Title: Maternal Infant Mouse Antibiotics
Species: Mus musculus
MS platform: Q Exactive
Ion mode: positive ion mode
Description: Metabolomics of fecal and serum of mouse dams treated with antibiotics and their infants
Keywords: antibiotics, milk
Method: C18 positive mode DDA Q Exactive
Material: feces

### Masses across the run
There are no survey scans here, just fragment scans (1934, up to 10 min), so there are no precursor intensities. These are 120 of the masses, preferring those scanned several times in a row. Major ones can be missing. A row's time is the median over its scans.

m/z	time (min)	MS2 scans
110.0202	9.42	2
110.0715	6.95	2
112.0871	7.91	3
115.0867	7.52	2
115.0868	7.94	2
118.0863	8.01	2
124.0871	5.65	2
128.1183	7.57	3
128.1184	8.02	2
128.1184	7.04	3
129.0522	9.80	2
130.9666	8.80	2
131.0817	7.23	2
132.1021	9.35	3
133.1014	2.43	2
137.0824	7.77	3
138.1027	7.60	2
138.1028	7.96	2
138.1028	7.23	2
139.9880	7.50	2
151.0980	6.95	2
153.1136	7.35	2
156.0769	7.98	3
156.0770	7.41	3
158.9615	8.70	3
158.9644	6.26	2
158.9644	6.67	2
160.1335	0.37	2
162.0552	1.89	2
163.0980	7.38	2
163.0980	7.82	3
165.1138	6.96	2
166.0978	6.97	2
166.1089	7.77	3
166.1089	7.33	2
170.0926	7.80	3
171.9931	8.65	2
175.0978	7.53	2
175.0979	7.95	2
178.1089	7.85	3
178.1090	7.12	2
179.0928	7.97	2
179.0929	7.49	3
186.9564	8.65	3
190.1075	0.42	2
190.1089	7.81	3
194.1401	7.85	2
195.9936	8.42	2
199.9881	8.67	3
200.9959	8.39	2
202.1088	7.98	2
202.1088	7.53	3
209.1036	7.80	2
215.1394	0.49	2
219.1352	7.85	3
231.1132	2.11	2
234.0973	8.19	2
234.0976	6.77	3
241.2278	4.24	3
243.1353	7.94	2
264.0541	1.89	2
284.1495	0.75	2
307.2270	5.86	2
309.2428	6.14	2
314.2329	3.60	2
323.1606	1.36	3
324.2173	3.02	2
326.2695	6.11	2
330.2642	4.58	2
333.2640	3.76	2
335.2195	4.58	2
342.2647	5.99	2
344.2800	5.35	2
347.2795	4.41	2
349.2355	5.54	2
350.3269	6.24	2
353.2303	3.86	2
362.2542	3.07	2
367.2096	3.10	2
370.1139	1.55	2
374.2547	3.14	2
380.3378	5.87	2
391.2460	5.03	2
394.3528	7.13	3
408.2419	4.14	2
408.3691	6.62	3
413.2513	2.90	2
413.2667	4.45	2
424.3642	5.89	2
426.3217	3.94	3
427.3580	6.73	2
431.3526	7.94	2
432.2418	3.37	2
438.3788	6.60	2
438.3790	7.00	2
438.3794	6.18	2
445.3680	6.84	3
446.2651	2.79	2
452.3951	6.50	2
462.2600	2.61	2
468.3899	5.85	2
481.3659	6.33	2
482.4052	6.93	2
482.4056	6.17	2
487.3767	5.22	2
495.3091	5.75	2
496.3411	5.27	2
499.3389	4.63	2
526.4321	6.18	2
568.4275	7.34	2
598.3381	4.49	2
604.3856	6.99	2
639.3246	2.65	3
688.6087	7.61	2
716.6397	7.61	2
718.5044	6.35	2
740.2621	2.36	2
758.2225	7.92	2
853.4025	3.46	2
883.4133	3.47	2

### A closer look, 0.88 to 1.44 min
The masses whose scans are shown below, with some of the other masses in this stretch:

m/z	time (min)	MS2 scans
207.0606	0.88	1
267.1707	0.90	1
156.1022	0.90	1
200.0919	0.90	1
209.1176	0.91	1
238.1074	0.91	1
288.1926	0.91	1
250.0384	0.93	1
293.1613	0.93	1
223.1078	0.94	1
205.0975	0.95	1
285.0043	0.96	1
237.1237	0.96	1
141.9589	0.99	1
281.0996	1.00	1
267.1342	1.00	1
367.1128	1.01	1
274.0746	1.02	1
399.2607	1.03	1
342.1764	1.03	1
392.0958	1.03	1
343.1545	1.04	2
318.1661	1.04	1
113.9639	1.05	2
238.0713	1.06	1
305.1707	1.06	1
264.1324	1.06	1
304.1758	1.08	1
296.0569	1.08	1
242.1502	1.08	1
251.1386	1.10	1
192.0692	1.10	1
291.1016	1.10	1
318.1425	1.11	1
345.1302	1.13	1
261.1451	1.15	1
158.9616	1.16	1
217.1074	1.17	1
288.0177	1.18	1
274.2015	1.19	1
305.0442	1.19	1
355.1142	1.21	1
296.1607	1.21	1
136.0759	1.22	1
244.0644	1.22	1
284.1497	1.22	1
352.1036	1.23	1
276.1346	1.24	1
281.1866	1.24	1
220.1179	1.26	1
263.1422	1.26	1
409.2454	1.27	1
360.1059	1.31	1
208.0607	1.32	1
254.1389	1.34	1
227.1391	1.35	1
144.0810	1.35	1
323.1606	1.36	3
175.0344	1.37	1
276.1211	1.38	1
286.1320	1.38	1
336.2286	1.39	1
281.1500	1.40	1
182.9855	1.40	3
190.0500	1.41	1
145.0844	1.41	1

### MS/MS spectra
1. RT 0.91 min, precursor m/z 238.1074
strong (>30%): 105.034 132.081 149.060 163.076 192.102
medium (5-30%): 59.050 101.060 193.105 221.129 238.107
Ion C12H16NO4+, likely [M+H]+ of C12H15NO4; structure open. Estimated probability 0.97. Class: Carboxylic acids and derivatives.
Fragment ions: 59.050 = C3H7O+ (C9H9NO3 lost); 101.060 = C5H9O2+ (C7H7NO2 lost); 105.034 = C7H5O+ (C5H11NO3 lost); 132.081 = C9H10N+ (C3H6O4 lost); 149.060 = C9H9O2+ (C3H7NO2 lost); 163.076 = C10H11O2+ (C2H5NO2 lost); 192.102 = C11H14NO2+ (CH2O2 lost); 238.107 = precursor

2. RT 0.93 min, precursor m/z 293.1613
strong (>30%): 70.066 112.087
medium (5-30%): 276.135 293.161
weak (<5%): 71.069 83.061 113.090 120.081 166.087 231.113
Tentative composition C14H21N4O3+. Estimated probability 0.58.
Fragment ions: 70.066 = C4H8N+; 112.087 = C5H10N3+ (C9H11NO3 lost); 276.135 = C14H18N3O3+ (NH3 lost); 293.161 = precursor

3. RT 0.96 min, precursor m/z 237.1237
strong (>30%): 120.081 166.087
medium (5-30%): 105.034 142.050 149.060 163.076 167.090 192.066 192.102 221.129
Ion C12H17N2O3+, likely [M+H]+ of C12H16N2O3; structure open. Estimated probability 0.94. Class: Carboxylic acids and derivatives.
Fragment ions: 105.034 = C7H5O+ (C5H12N2O2 lost); 120.081 = C8H10N+ (C4H7NO3 lost); 142.050 = C6H8NO3+ (C6H9N lost); 149.060 = C9H9O2+ (C3H8N2O lost); 163.076 = C10H11O2+ (C2H6N2O lost); 166.087 = C9H12NO2+ (C3H5NO lost); 192.066 = C10H10NO3+ (C2H7N lost); 192.102 = C11H14NO2+ (CH3NO lost)

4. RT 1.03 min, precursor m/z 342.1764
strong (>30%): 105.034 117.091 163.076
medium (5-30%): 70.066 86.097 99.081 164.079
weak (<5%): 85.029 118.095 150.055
Ion formula C13H28NO9+; adduct and structure open. Estimated probability 0.98.
Fragment ions: 85.029 = C4H5O2+; 99.081 = C6H11O+; 105.034 = C7H5O+; 117.091 = C6H13O2+; 150.055 = C8H8NO2+; 163.076 = C10H11O2+

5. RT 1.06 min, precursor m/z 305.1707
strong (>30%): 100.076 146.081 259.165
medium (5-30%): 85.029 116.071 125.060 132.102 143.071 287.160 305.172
Ion C13H25N2O6+, likely [M+H]+ of C13H24N2O6; structure open. Estimated probability 0.99. Class: Carboxylic acids and derivatives.
Fragment ions: 85.029 = C4H5O2+; 100.076 = C5H10NO+; 116.071 = C5H10NO2+ (C8H15NO4 lost); 125.060 = C7H9O2+ (C6H16N2O4 lost); 132.102 = C6H14NO2+ (C7H11NO4 lost); 143.071 = C7H11O3+ (C6H14N2O3 lost); 146.081 = C6H12NO3+ (C7H13NO3 lost); 259.165 = C12H23N2O4+ (CH2O2 lost); 287.160 = C13H23N2O5+ (H2O lost); 305.172 = precursor

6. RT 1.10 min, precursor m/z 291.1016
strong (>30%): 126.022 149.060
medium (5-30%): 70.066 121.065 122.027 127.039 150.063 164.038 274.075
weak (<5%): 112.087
Ion C11H19N2O5S+, likely [M+NH4]+ of C11H15NO5S; structure open. Estimated probability 0.99.
Fragment ions: 70.066 = C4H8N+; 121.065 = C8H9O+ (C3H10N2O4S lost); 122.027 = C3H8NO2S+ (C8H11NO3 lost); 126.022 = C2H8NO3S+ (C9H11NO2 lost); 127.039 = C6H7O3+ (C5H12N2O2S lost); 149.060 = C9H9O2+; 164.038 = C5H10NO3S+ (C6H9NO2 lost); 274.075 = C11H16NO5S+ (NH3 lost)
Possible structures for C11H15NO5S [M+NH4]+ (probability): O=C(CCc1cccc(O)c1)NCCS(=O)(=O)O (in silico), p=0.15; none of these, p=0.85

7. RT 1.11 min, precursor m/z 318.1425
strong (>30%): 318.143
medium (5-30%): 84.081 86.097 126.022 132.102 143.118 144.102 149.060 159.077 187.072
Tentative composition C14H21N3NaO4+. Another ion of the same compound would help confirm this. Estimated probability 0.65.
Fragment ions: 84.081 = C5H10N+; 86.097 = C5H12N+; 132.102 = C6H14NO2+ (C8H7N2NaO2 lost); 143.118 = C7H15N2O+ (C7H6NNaO3 lost); 144.102 = C7H14NO2+ (C7H7N2NaO2 lost); 149.060 = C9H9O2+ (C5H12N3NaO2 lost); 159.077 = C6H11N2O3+ (C8H10NNaO lost); 187.072 = C7H11N2O4+ (C7H10NNa lost); 318.143 = precursor

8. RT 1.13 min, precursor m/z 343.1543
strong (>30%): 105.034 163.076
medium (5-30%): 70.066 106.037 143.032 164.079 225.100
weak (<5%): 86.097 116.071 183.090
Tentatively Di(propylene glycol) dibenzoate, CC(COCC(C)OC(=O)c1ccccc1)OC(=O)c1ccccc1 or a related isomer (C20H22O5, [M+H]+). A better scan would help confirm this. Estimated probability 0.60.
Fragment ions: 105.034 = C7H5O+; 163.076 = C10H11O2+ (C10H12O3 lost)
Possible structures for C20H22O5 [M+H]+ (probability): Di(propylene glycol) dibenzoate, CC(COCC(C)OC(=O)c1ccccc1)OC(=O)c1ccccc1, p=0.39; 2-(2-benzoyloxypropoxy)propyl benzoate, CC(COC(=O)c1ccccc1)OCC(C)OC(=O)c1ccccc1, p=0.22; 3-(3-benzoyloxypropoxy)propyl benzoate, O=C(OCCCOCCCOC(=O)c1ccccc1)c1ccccc1, p=0.10; 3-(2-benzoyloxypropoxy)propyl benzoate, CC(COCCCOC(=O)c1ccccc1)OC(=O)c1ccccc1, p=0.03; none of these, p=0.26

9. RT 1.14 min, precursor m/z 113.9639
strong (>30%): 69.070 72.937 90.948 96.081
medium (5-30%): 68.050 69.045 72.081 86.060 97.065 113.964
Probably not a sample metabolite as such: iron adduct ion, FeC2H4NO+. A better scan would help confirm this. Estimated probability 0.95.

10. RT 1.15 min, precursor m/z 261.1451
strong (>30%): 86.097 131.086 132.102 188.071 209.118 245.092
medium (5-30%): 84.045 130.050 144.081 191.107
Tentatively gamma-Glutamylleucine, CC(C)CC(NC(=O)CCC(N)C(=O)O)C(=O)O or a related isomer (C11H20N2O5, [M+H]+). Estimated probability 0.58. Class: Carboxylic acids and derivatives.
Fragment ions: 84.045 = C4H6NO+ (C7H15NO4 lost); 86.097 = C5H12N+ (C6H9NO5 lost); 130.050 = C5H8NO3+ (C6H13NO2 lost); 131.086 = C10H11+; 132.102 = C6H14NO2+ (C5H7NO3 lost); 144.081 = C10H10N+
Possible structures for C11H20N2O5 [M+H]+ (probability): gamma-Glutamylleucine, CC(C)CC(NC(=O)CCC(N)C(=O)O)C(=O)O, p=0.45; gamma-Glu-Ile, CCC(C)C(NC(=O)CCC(N)C(=O)O)C(=O)O, p=0.19; Glu-Leu, CC(C)CC(NC(=O)C(N)CCC(=O)O)C(=O)O, p=0.04; none of these, p=0.32

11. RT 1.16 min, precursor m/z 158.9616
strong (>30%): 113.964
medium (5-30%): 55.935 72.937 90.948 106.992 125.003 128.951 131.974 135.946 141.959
Likely salt cluster ion. Estimated probability 0.80.

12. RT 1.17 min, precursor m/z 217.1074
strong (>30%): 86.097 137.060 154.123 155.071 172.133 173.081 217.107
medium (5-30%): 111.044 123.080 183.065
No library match. No formula scored well. Low-mass fragments fit 173.081 C8H13O4+, 155.071 C8H11O3+, 154.123 C9H16NO+, 123.080 C8H11O+, 111.044 C6H7O2+, 86.097 C5H12N+.

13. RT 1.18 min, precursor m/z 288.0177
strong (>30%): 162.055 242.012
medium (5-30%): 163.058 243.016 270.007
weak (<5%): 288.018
Ion formula C10H10NO7S+; adduct and structure open. Estimated probability 0.97.
Fragment ions: 162.055 = C9H8NO2+ (CH2O5S lost); 242.012 = C9H8NO5S+ (CH2O2 lost); 270.007 = C10H8NO6S+ (H2O lost); 288.018 = precursor

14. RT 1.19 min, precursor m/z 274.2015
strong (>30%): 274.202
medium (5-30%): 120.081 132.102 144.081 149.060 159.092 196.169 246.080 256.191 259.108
Ion C14H28NO4+, likely [M+H]+ of C14H27NO4; structure open. Estimated probability 0.90.
Fragment ions: 120.081 = C8H10N+; 132.102 = C6H14NO2+ (C8H14O2 lost); 144.081 = C10H10N+; 149.060 = C9H9O2+; 196.169 = C12H22NO+ (C2H6O3 lost); 256.191 = C14H26NO3+ (H2O lost); 274.202 = precursor
Possible structures for C14H27NO4 [M+H]+ (probability): CC1NC(CCCCCC(O)CC(=O)O)CCC1O (in silico), p=0.11; none of these, p=0.89

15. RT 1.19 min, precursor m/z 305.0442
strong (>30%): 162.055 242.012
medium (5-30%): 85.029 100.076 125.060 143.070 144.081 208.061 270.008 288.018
Ion C10H13N2O7S+, likely [M+NH4]+ of C10H9NO7S; structure open. Estimated probability 0.98.
Fragment ions: 85.029 = C4H5O2+; 100.076 = C5H10NO+; 125.060 = C7H9O2+ (C3H4N2O5S lost); 143.070 = C7H11O3+ (C3H2N2O4S lost); 144.081 = C10H10N+ (H3NO7S lost); 162.055 = C9H8NO2+ (CH5NO5S lost); 208.061 = C10H10NO4+ (H3NO3S lost); 242.012 = C9H8NO5S+ (CH5NO2 lost); 270.008 = C10H8NO6S+ (H2O + NH3 lost); 288.018 = C10H10NO7S+ (NH3 lost)
Possible structures for C10H9NO7S [M+NH4]+ (probability): O=C(O)CC1C(=O)Nc2ccc(OS(=O)(=O)O)cc21 (in silico), p=0.09; O=C(O)Cc1c[nH]c2ccc(OS(=O)(=O)O)c(O)c12 (in silico), p=0.03; none of these, p=0.88

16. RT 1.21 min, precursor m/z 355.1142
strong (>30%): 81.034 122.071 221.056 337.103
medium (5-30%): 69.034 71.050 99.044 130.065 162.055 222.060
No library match. No formula scored well. Mass differences fit H2O to 337.103. Low-mass fragments fit 130.065 C9H8N+, 122.071 C6H8N3+, 99.044 C5H7O2+, 81.034 C5H5O+, 71.050 C4H7O+, 69.034 C4H5O+.

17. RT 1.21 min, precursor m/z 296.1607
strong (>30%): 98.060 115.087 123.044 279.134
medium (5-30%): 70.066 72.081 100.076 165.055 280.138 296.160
Ion formula C14H22N3O4+; adduct and structure open. Estimated probability 0.99.
Fragment ions: 70.066 = C4H8N+; 72.081 = C4H10N+; 98.060 = C5H8NO+ (C9H14N2O3 lost); 100.076 = C5H10NO+ (C9H12N2O3 lost); 115.087 = C5H11N2O+ (C9H11NO3 lost); 123.044 = C7H7O2+ (C7H15N3O2 lost); 165.055 = C9H9O3+ (C5H13N3O lost); 279.134 = C14H19N2O4+ (NH3 lost); 296.160 = precursor

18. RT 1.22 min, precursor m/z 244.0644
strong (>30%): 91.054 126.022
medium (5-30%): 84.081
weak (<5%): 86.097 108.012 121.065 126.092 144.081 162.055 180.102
Tentatively phenylacetyltaurine, O=C(Cc1ccccc1)NCCS(=O)(=O)O (C10H13NO4S, [M+H]+). Estimated probability 0.66.
Fragment ions: 84.081 = C5H10N+ (C5H4O4S lost); 91.054 = C7H7+ (C3H7NO4S lost); 126.022 = C2H8NO3S+ (C8H6O lost); 162.055 = C9H8NO2+
Possible structures for C10H13NO4S [M+H]+ (probability): phenylacetyltaurine, O=C(Cc1ccccc1)NCCS(=O)(=O)O, p=0.66; none of these, p=0.34

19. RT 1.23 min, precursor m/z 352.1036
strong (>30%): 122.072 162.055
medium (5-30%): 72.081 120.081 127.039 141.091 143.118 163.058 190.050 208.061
Ion formula C16H18NO8+; adduct and structure open. Estimated probability 0.99.
Fragment ions: 72.081 = C4H10N+; 120.081 = C8H10N+; 127.039 = C6H7O3+; 141.091 = C8H13O2+; 162.055 = C9H8NO2+ (C7H10O6 lost); 190.050 = C10H8NO3+ (C6H10O5 lost); 208.061 = C10H10NO4+ (C6H8O4 lost)

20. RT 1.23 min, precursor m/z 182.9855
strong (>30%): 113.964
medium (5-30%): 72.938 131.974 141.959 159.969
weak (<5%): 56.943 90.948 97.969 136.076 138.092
Likely inorganic or metal-containing ion. Estimated probability 0.80.

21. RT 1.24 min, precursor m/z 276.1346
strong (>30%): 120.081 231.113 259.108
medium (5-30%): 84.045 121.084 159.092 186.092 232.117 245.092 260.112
Ion formula C14H18N3O3+; adduct and structure open. Estimated probability 1.00. Class: Carboxylic acids and derivatives.
Fragment ions: 84.045 = C4H6NO+ (C10H12N2O2 lost); 120.081 = C8H10N+ (C6H8N2O3 lost); 159.092 = C10H11N2+ (C4H7NO3 lost); 186.092 = C12H12NO+ (C2H6N2O2 lost); 231.113 = C13H15N2O2+ (CH3NO lost); 245.092 = C13H13N2O3+ (CH5N lost); 259.108 = C14H15N2O3+ (NH3 lost)

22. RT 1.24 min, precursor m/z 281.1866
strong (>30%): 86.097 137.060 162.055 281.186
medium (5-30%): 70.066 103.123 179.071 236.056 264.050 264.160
Ion C15H25N2O3+, likely [M+H]+ of C15H24N2O3; structure open. Estimated probability 0.96. Class: Phenols.
Fragment ions: 70.066 = C4H8N+; 86.097 = C5H12N+ (C10H13NO3 lost); 103.123 = C5H15N2+ (C10H10O3 lost); 137.060 = C8H9O2+ (C7H16N2O lost); 179.071 = C10H11O3+ (C5H14N2 lost); 264.160 = C15H22NO3+ (NH3 lost); 281.186 = precursor
Possible structures for C15H24N2O3 [M+H]+ (probability): COc1cc(CCC(=O)NCCCCCN)ccc1O (in silico), p=0.19; none of these, p=0.81

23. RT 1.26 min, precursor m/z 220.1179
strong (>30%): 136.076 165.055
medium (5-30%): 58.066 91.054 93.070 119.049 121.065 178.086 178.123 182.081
Tentative composition C9H18NO5+. Estimated probability 0.57.
Fragment ions: 58.066 = C3H8N+ (C6H10O5 lost); 91.054 = C7H7+; 93.070 = C7H9+; 119.049 = C8H7O+; 121.065 = C8H9O+; 136.076 = C8H10NO+

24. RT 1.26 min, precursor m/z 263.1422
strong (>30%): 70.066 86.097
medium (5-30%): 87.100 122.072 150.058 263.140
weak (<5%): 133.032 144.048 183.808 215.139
[M+H]+ of C11H22N2O3S; probably Leu-met, CSCCC(NC(=O)C(N)CC(C)C)C(=O)O or a near isomer. Estimated probability 0.75. Class: Carboxylic acids and derivatives.
Fragment ions: 70.066 = C4H8N+ (C7H15NO3S lost); 86.097 = C5H12N+ (C6H11NO3S lost); 133.032 = C5H9O2S+ (C6H14N2O lost); 144.048 = C6H10NOS+ (C5H13NO2 lost); 150.058 = C5H12NO2S+ (C6H11NO lost); 215.139 = C10H19N2O3+ (CH4S lost); 263.140 = precursor
Possible structures for C11H22N2O3S [M+H]+ (probability): Leu-met, CSCCC(NC(=O)C(N)CC(C)C)C(=O)O, p=0.41; H-Ile-Met-OH, CCC(C)C(N)C(=O)NC(CCSC)C(=O)O, p=0.08; none of these, p=0.51

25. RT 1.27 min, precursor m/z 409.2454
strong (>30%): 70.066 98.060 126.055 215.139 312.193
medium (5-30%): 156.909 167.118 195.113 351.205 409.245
Ion C20H33N4O5+, likely [M+H]+ of C20H32N4O5; structure open. Estimated probability 0.97. Class: Polypeptides.
Fragment ions: 70.066 = C4H8N+; 98.060 = C5H8NO+; 126.055 = C6H8NO2+; 167.118 = C9H15N2O+; 195.113 = C10H15N2O2+; 215.139 = C10H19N2O3+ (C10H14N2O2 lost); 312.193 = C15H26N3O4+ (C5H7NO lost); 409.245 = precursor
Possible structures for C20H32N4O5 [M+H]+ (probability): CC(C)C(NC(=O)C1CCCN1C(=O)C1CCCN1C(=O)C1CCCN1)C(=O)O (in silico), p=0.22; none of these, p=0.78

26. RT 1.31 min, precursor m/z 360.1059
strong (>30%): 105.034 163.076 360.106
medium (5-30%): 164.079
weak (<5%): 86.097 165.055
Ion C16H19NNaO7+, likely [M+Na]+ of C16H19NO7; structure open. Another ion of the same compound would help confirm this. Estimated probability 0.89.
Fragment ions: 86.097 = C5H12N+; 105.034 = C7H5O+; 163.076 = C10H11O2+ (C6H8NNaO5 lost); 360.106 = precursor

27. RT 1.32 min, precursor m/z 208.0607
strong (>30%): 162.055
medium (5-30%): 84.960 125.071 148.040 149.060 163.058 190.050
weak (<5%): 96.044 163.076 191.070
Ion C10H10NO4+, likely [M+H]+ of C10H9NO4; structure open. Estimated probability 0.97.
Fragment ions: 96.044 = C5H6NO+ (C5H4O3 lost); 148.040 = C8H6NO2+ (C2H4O2 lost); 149.060 = C9H9O2+ (CHNO2 lost); 162.055 = C9H8NO2+ (CH2O2 lost); 190.050 = C10H8NO3+ (H2O lost)
Possible structures for C10H9NO4 [M+H]+ (probability): 2-(6-hydroxy-2-oxo-1,3-dihydroindol-3-yl)acetic acid, O=C(O)CC1C(=O)Nc2cc(O)ccc21, p=0.11; 2-(5-hydroxy-2-oxo-1,3-dihydroindol-3-yl)acetic acid, O=C(O)CC1C(=O)Nc2ccc(O)cc21 (in silico), p=0.04; 2-(7-hydroxy-2-oxo-1,3-dihydroindol-3-yl)acetic acid, O=C(O)CC1C(=O)Nc2c(O)cccc21, p=0.04; none of these, p=0.81

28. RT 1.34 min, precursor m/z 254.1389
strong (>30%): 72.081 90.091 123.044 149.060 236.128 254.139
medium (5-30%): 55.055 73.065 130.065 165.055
Ion C13H20NO4+, likely [M+H]+ of C13H19NO4; structure open. Estimated probability 0.94. Class: Phenols.
Fragment ions: 55.055 = C4H7+ (C9H13NO4 lost); 72.081 = C4H10N+ (C9H10O4 lost); 73.065 = C4H9O+ (C9H11NO3 lost); 90.091 = C4H12NO+ (C9H8O3 lost); 123.044 = C7H7O2+ (C6H13NO2 lost); 130.065 = C9H8N+; 149.060 = C9H9O2+ (C4H11NO2 lost); 165.055 = C9H9O3+ (C4H11NO lost); 236.128 = C13H18NO3+ (H2O lost); 254.139 = precursor

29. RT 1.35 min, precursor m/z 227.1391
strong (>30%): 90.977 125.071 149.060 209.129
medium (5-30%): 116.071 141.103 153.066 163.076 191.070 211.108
Ion C11H19N2O3+, likely [M+H]+ of C11H18N2O3; structure open. Estimated probability 0.94. Class: Carboxylic acids and derivatives.
Fragment ions: 116.071 = C5H10NO2+ (C6H9NO lost); 125.071 = C6H9N2O+ (C5H10O2 lost); 141.103 = C7H13N2O+ (C4H6O2 lost); 149.060 = C9H9O2+; 153.066 = C7H9N2O2+ (C4H10O lost); 163.076 = C10H11O2+; 209.129 = C11H17N2O2+ (H2O lost); 211.108 = C10H15N2O3+ (CH4 lost)
Possible structures for C11H18N2O3 [M+H]+ (probability): Cyclo-(L-Pro-4-OH-Leu), CC(C)(O)CC1NC(=O)C2CCCN2C1=O, p=0.08; cyclo(2-Hydroxy-Pro-Leu), CC(C)CC1NC(=O)C2(O)CCCN2C1=O, p=0.07; none of these, p=0.85

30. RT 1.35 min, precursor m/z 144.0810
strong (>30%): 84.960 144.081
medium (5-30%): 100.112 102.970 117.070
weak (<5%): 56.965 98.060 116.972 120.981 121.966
Tentative composition C10H10N+.

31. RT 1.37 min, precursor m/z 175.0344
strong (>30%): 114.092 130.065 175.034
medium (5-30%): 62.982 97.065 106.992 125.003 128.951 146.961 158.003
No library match. No formula scored well.

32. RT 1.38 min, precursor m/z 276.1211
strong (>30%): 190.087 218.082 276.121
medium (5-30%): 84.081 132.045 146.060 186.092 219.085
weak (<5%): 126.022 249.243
Appears at about the same time as scan 28, and the two masses fit one molecule, C13H19NO4, as [M+H]+ there and [M+Na]+ here. The ion is then C13H19NNaO4+.

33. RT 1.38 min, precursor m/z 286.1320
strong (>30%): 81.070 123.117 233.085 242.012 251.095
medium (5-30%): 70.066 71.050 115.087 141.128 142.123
Tentative composition C10H24NO6S+. Estimated probability 0.70.
Fragment ions: 71.050 = C4H7O+; 81.070 = C6H9+; 123.117 = C9H15+; 141.128 = C9H17O+; 233.085 = C10H17O4S+ (2 H2O + NH3 lost); 251.095 = C10H19O5S+ (H2O + NH3 lost)

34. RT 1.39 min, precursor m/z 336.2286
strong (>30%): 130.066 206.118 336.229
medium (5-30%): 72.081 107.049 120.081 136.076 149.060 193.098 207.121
Ion C18H30N3O3+, likely [M+H]+ of C18H29N3O3; structure open. Estimated probability 0.83.
Fragment ions: 72.081 = C4H10N+; 107.049 = C7H7O+; 120.081 = C8H10N+; 130.066 = C9H8N+; 136.076 = C8H10NO+; 149.060 = C9H9O2+ (C9H21N3O lost); 193.098 = C10H13N2O2+ (C8H17NO lost); 206.118 = C12H16NO2+ (C6H14N2O lost); 336.229 = precursor
Possible structures for C18H29N3O3 [M+H]+ (probability): CC(=O)NCCCCNCCCNC(=O)CCc1ccc(O)cc1 (in silico), p=0.18; CC(=O)NCCCNCCCCNC(=O)CCc1ccc(O)cc1 (in silico), p=0.03; none of these, p=0.79

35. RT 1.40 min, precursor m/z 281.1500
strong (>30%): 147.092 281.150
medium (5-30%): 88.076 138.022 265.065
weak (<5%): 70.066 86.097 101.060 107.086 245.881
Tentatively COc1cc(C=CC(=O)NCC(O)CCN)ccc1O or a related isomer (C14H20N2O4, [M+H]+). A better scan would help confirm this. Estimated probability 0.51.
Fragment ions: 70.066 = C4H8N+; 86.097 = C5H12N+ (C9H9NO4 lost); 88.076 = C4H10NO+ (C10H11NO3 lost); 101.060 = C5H9O2+ (C9H12N2O2 lost); 107.086 = C8H11+ (C6H10N2O4 lost); 147.092 = C9H11N2+ (C5H10O4 lost); 281.150 = precursor
Possible structures for C14H20N2O4 [M+H]+ (probability): COc1cc(C=CC(=O)NCC(O)CCN)ccc1O, p=0.33; COc1cc(C=CC(O)=NCCC(O)CN)ccc1O, p=0.09; none of these, p=0.58

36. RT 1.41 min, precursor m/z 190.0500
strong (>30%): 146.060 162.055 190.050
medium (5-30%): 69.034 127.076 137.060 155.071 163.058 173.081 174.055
Ion C10H8NO3+, likely [M+H]+ of C10H7NO3; structure open. A better scan would help confirm this. Estimated probability 0.91.
Fragment ions: 69.034 = C4H5O+ (C6H3NO2 lost); 146.060 = C9H8NO+ (CO2 lost); 162.055 = C9H8NO2+ (CO lost); 190.050 = precursor

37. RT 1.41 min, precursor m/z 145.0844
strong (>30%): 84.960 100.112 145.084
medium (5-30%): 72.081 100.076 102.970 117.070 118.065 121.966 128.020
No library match. No formula scored well. Low-mass fragments fit 100.076 C5H10NO+, 72.081 C4H10N+.

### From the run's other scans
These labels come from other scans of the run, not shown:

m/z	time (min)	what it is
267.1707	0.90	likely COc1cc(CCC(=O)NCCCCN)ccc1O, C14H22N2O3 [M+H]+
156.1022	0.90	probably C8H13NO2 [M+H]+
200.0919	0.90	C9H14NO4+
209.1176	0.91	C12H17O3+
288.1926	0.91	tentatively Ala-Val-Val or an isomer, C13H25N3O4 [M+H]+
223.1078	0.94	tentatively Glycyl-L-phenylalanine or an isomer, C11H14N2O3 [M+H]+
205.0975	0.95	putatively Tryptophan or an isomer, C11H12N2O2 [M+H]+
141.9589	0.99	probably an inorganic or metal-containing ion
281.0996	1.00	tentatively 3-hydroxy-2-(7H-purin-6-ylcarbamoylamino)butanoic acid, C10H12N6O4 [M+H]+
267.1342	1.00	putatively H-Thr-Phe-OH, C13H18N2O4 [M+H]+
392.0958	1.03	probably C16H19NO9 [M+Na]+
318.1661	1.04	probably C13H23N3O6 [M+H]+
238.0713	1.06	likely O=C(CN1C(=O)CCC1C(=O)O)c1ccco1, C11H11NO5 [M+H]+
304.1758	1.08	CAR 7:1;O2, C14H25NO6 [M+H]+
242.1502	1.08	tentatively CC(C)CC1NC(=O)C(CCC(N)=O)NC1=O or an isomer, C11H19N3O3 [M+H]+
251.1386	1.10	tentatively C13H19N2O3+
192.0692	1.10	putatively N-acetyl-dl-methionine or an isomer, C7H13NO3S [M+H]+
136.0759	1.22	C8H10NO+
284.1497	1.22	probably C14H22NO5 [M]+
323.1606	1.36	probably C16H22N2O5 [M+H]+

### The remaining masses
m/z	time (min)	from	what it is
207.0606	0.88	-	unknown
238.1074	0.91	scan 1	probably C12H15NO4 [M+H]+
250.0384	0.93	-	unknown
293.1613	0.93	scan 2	tentatively C14H21N4O3+
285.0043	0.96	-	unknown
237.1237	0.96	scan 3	probably C12H16N2O3 [M+H]+
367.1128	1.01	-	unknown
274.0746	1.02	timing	probably [M+H]+ of the molecule that gives 291.1016 (C11H15NO5S)
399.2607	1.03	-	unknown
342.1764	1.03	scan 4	C13H28NO9+
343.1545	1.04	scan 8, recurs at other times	tentatively Di(propylene glycol) dibenzoate or an isomer, C20H22O5 [M+H]+, usually a lab contaminant (perhaps background, or a peak's tail)
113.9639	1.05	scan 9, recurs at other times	probably an iron adduct ion (perhaps background, or a peak's tail)
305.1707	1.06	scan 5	probably C13H24N2O6 [M+H]+
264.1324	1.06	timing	probably [M+Na]+ of the molecule that gives 242.1502 (tentatively CC(C)CC1NC(=O)C(CCC(N)=O)NC1=O or an isomer)
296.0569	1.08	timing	probably [M+Na]+ of the molecule that gives 291.1016 (C11H15NO5S)
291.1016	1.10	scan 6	probably C11H15NO5S [M+NH4]+
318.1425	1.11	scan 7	tentatively C14H21N3NaO4+
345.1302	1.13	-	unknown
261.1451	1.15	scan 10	tentatively gamma-Glutamylleucine or an isomer, C11H20N2O5 [M+H]+
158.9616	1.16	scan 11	probably a salt cluster ion
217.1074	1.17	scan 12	unknown
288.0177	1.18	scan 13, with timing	probably [M+H]+ of the molecule that gives 305.0442 (C10H9NO7S)
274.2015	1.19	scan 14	probably C14H27NO4 [M+H]+
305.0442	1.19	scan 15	probably C10H9NO7S [M+NH4]+
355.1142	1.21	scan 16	unknown
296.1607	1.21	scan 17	C14H22N3O4+
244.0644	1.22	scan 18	tentatively phenylacetyltaurine, C10H13NO4S [M+H]+
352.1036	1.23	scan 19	C16H18NO8+
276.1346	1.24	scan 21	C14H18N3O3+
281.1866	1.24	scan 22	probably C15H24N2O3 [M+H]+
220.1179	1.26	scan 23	tentatively C9H18NO5+
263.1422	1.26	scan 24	likely Leu-met or an isomer, C11H22N2O3S [M+H]+
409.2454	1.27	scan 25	probably C20H32N4O5 [M+H]+
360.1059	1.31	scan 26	probably C16H19NO7 [M+Na]+
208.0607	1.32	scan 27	probably C10H9NO4 [M+H]+
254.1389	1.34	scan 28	probably C13H19NO4 [M+H]+
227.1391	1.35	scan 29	probably C11H18N2O3 [M+H]+
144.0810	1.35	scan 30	tentatively C10H10N+
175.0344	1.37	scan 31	unknown
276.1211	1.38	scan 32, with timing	probably [M+Na]+ of the molecule that gives 254.1389 (C13H19NO4)
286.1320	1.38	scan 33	tentatively C10H24NO6S+
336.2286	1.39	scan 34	probably C18H29N3O3 [M+H]+
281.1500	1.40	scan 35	tentatively COc1cc(C=CC(=O)NCC(O)CCN)ccc1O or an isomer, C14H20N2O4 [M+H]+
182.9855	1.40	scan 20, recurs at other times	probably an inorganic or metal-containing ion (perhaps background, or a peak's tail)
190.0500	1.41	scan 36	probably C10H7NO3 [M+H]+
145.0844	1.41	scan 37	unknown

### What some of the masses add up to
- At 1.08 min, 2 masses probably come from one molecule, tentatively CC(C)CC1NC(=O)C(CCC(N)=O)NC1=O or an isomer (C11H19N3O3): 242.1502 [M+H]+ and 264.1324 [M+Na]+.
- At 1.10 min, 3 masses probably come from one molecule, C11H15NO5S: 291.1016 [M+NH4]+, 274.0746 [M+H]+ and 296.0569 [M+Na]+.
- At 1.19 min, 2 masses probably come from one molecule, C10H9NO7S: 305.0442 [M+NH4]+ and 288.0177 [M+H]+.
- At 1.34 min, 2 masses probably come from one molecule, C13H19NO4: 254.1389 [M+H]+ and 276.1211 [M+Na]+.